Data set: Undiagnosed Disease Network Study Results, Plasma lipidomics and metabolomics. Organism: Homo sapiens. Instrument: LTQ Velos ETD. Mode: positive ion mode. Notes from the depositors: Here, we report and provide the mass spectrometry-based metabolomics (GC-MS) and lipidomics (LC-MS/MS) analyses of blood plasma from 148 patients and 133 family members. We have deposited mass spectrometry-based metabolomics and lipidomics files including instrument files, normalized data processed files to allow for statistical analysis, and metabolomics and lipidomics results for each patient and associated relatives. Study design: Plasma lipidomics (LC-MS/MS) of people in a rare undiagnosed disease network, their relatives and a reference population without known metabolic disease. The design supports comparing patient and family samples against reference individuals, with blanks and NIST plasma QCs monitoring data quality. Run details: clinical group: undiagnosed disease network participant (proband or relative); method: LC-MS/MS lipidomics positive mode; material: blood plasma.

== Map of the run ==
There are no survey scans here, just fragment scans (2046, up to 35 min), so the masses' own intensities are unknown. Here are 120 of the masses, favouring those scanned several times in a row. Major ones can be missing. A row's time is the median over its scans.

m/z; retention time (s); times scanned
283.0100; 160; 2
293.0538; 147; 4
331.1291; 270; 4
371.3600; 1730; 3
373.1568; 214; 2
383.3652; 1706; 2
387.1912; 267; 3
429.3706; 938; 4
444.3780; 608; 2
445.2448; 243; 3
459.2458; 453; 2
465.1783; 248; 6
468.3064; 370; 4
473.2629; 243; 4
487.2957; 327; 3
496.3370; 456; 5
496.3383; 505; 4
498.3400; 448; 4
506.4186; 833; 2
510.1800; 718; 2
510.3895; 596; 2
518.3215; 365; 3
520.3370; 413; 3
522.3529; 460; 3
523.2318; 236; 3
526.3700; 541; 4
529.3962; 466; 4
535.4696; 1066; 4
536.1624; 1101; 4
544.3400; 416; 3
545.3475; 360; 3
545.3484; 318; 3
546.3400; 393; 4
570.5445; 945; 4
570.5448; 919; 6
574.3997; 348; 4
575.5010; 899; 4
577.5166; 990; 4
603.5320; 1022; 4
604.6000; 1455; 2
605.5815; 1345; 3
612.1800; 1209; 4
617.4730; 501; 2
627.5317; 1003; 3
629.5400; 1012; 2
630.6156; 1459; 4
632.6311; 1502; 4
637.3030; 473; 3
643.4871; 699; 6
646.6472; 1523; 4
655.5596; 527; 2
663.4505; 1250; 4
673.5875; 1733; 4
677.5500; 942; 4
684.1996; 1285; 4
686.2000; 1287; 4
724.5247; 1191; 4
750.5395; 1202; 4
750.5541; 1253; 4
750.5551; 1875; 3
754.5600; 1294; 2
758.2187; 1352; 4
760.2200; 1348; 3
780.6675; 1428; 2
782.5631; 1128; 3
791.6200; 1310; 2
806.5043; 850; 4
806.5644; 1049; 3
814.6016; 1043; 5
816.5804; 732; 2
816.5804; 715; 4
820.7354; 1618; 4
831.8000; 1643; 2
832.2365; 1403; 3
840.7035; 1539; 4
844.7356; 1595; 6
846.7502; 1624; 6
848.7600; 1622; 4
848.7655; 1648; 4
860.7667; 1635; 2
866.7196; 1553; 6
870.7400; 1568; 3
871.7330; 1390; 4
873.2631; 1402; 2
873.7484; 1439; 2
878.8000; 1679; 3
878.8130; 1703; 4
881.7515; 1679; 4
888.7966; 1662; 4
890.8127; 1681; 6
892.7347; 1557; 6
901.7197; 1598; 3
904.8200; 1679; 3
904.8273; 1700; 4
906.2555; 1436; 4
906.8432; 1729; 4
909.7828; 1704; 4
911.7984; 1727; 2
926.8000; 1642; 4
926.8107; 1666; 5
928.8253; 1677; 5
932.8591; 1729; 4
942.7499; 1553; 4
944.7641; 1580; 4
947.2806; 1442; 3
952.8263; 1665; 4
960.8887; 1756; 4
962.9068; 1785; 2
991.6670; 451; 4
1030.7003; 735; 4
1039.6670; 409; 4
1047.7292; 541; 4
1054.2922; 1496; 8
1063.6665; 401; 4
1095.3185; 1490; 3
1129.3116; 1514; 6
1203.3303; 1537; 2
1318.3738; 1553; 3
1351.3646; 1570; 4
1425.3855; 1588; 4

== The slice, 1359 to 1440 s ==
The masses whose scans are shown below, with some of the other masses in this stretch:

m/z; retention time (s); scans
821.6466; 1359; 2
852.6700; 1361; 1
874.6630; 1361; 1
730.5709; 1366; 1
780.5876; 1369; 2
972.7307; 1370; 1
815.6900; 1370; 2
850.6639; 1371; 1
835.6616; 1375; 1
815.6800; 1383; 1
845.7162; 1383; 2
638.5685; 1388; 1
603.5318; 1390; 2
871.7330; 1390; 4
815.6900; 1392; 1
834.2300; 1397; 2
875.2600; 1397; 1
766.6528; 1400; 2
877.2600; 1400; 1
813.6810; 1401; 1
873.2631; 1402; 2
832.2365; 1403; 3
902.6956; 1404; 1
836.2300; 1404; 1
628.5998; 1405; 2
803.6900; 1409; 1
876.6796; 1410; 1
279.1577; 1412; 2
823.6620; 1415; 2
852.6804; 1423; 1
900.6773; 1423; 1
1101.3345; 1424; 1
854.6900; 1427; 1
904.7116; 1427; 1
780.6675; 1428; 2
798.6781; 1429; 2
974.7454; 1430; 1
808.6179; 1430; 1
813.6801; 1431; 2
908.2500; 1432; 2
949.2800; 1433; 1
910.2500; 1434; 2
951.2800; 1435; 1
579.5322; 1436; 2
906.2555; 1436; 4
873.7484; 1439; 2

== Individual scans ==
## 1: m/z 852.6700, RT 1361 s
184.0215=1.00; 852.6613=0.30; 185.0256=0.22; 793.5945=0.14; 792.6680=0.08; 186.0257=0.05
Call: Tentative composition C50H93NO7P+. The selected precursor is its M+2 isotope peak.

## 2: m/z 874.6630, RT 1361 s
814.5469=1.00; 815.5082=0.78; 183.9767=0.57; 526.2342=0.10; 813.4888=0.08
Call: Tentative composition C52H93NO7P+. A better scan would help confirm this. Much of the strong signal is not assigned to this ion.

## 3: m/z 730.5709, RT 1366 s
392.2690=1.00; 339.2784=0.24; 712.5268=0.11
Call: Tentative composition C41H81NO7P+. A better scan would help confirm this.

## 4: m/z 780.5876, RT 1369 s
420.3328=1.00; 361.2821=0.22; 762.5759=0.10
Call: Tentative composition C45H83NO7P+.

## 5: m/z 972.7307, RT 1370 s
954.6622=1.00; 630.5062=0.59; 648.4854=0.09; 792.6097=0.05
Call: Composition C54H102NO13+; not identified further. A better scan would help confirm this. Much of the strong signal is not assigned to this ion.

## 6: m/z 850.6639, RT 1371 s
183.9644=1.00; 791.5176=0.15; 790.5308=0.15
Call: Tentatively the lipid PC 42:3 (C50H94NO8P, [M+H-H2O]+). A better scan would help confirm this.
Annotated peaks: 183.9644 = C2H3NO7P+

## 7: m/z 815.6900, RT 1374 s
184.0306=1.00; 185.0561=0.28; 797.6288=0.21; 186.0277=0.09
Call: Tentative composition C47H94N2O6P+. The selected precursor is its M+2 isotope peak.

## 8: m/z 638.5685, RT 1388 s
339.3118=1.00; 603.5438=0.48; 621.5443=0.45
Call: Tentative composition C39H76NO5+. Likely class: Glycerolipids. A better scan would help confirm this.
Annotated peaks: 621.5443 = C39H73O5+

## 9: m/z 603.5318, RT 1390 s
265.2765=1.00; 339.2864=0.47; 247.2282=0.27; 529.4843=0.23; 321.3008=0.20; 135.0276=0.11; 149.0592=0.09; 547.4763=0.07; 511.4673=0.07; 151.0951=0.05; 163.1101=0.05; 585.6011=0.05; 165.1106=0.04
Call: Composition C39H71O4+; not identified further. A better scan would help confirm this.

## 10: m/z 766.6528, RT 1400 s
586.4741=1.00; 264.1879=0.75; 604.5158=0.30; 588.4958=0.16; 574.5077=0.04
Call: Composition C46H88NO7+; not identified further. A better scan would help confirm this.
Annotated peaks: 604.5158 = C34H70NO7+ | 264.1879 = C20H24+•

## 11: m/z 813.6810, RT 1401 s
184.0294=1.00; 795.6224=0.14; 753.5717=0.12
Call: Tentative composition C47H94N2O6P+. A better scan would help confirm this.

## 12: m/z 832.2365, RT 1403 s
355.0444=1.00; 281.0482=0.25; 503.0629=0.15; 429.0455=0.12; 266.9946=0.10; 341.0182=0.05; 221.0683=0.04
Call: Reads as siloxane background ion. A better scan would help confirm this.

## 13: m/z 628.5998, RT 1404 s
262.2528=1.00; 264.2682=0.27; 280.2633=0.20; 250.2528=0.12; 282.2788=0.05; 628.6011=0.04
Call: Composition C42H78NO2+; not identified further.
Annotated peaks: 628.6011 = C42H78NO2+ precursor | 282.2788 = C18H36NO+ | 280.2633 = C18H34NO+ | 264.2682 = C18H34N+ | 262.2528 = C18H32N+ | 250.2528 = C17H32N+

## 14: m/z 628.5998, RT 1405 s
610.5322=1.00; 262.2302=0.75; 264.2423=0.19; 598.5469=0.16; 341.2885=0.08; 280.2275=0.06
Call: Composition C42H78NO2+; not identified further. A better scan would help confirm this. Much of the strong signal is not assigned to this ion.

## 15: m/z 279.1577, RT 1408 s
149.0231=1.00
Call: Ion C16H23O4+, likely [M+H]+ of C16H22O4; structure open. Likely class: Benzene and substituted derivatives. A better scan would help confirm this.
Ranked candidates for C16H22O4 [M+H]+: Dibutyl phthalate, CCCCOC(=O)c1ccccc1C(=O)OCCCC: 0.21 | Diisobutyl phthalate, CC(C)COC(=O)c1ccccc1C(=O)OCC(C)C: 0.05 | Octyl hydrogen phthalate, CCCCCCCCOC(=O)c1ccccc1C(=O)O: 0.05 | not listed: 0.69
Annotated peaks: 149.0231 = C8H5O3+

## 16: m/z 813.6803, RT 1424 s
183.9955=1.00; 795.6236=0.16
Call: Tentative composition C47H94N2O6P+. A better scan would help confirm this.

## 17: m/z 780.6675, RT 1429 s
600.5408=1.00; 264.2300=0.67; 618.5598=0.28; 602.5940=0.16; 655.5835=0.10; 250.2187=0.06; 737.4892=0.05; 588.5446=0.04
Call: Composition C47H90NO7+; not identified further. A better scan would help confirm this.

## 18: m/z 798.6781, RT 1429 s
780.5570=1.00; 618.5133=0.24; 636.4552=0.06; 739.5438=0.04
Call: Tentative composition C47H92NO8+. A better scan would help confirm this. Much of the strong signal is not assigned to this ion.

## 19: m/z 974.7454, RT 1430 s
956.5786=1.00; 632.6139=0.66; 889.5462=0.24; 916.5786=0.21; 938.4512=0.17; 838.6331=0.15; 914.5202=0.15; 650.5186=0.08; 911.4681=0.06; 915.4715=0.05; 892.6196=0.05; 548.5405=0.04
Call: Composition C54H104NO13+; not identified further. A better scan would help confirm this. Much of the strong signal is not assigned to this ion.

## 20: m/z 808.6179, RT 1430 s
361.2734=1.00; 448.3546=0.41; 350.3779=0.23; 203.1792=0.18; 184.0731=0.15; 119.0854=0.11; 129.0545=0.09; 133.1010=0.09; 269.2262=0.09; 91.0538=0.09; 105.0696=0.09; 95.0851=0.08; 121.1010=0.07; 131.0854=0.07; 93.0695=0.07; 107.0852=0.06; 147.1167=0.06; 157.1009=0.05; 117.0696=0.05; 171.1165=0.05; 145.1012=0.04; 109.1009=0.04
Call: Composition C47H87NO7P+; not identified further. Likely class: Glycerophospholipids.
Annotated peaks: 448.3546 = C24H51NO4P+ | 361.2734 = C23H37O3+ | 350.3779 = C24H48N+ | 269.2262 = C20H29+ | 203.1792 = C15H23+ | 184.0731 = C5H15NO4P+ | 171.1165 = C13H15+ | 157.1009 = C12H13+ | 147.1167 = C11H15+ | 145.1012 = C11H13+ | 133.1010 = C10H13+ | 131.0854 = C10H11+ | 129.0545 = C6H9O3+ | 121.1010 = C9H13+ | 119.0854 = C9H11+ | 117.0696 = C9H9+ | 109.1009 = C8H13+ | 107.0852 = C8H11+ | 105.0696 = C8H9+ | 95.0851 = C7H11+ | 93.0695 = C7H9+ | 91.0538 = C7H7+

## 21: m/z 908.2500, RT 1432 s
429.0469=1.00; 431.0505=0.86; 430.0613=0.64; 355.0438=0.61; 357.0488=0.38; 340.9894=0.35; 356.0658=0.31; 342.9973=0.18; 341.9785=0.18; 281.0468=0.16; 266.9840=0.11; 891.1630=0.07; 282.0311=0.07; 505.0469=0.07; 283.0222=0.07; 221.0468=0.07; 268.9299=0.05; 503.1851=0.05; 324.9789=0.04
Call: Reads as siloxane background ion. A better scan would help confirm this.

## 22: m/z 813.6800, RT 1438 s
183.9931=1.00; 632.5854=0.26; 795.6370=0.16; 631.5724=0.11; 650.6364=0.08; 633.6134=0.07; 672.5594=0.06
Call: Tentative composition C47H94N2O6P+. A better scan would help confirm this.

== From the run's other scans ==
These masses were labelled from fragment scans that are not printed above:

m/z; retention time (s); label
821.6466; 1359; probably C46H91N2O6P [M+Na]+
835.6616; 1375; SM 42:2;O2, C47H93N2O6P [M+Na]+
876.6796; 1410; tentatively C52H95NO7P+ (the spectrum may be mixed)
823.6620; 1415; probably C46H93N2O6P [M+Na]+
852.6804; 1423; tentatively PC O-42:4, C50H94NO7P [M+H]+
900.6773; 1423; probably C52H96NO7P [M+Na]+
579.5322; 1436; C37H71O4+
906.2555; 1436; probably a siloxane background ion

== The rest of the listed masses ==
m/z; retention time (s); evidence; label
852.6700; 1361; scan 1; perhaps an isotope peak of C50H93NO7P+
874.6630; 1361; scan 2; tentatively C52H93NO7P+ (the spectrum may be mixed)
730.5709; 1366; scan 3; tentatively C41H81NO7P+
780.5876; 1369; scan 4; tentatively C45H83NO7P+
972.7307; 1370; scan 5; probably C54H102NO13+ (the spectrum may be mixed)
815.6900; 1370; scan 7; perhaps an isotope peak of C47H94N2O6P+
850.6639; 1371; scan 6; tentatively PC 42:3, C50H94NO8P [M+H-H2O]+
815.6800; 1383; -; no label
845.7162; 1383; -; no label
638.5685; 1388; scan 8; tentatively C39H76NO5+
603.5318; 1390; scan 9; probably C39H71O4+
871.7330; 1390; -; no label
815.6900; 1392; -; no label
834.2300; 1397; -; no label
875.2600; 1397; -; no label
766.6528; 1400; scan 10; probably C46H88NO7+
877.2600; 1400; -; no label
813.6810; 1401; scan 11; tentatively C47H94N2O6P+
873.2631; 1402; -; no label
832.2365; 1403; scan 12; probably a siloxane background ion
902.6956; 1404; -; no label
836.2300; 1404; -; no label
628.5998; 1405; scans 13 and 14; C42H78NO2+
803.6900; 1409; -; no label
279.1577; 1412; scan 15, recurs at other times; probably C16H22O4 [M+H]+ (perhaps background, or a peak's tail)
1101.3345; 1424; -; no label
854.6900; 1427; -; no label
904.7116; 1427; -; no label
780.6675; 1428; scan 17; probably C47H90NO7+
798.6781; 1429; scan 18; tentatively C47H92NO8+ (the spectrum may be mixed)
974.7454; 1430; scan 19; probably C54H104NO13+ (the spectrum may be mixed)
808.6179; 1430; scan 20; C47H87NO7P+
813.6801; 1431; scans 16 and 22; tentatively C47H94N2O6P+
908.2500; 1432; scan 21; probably a siloxane background ion
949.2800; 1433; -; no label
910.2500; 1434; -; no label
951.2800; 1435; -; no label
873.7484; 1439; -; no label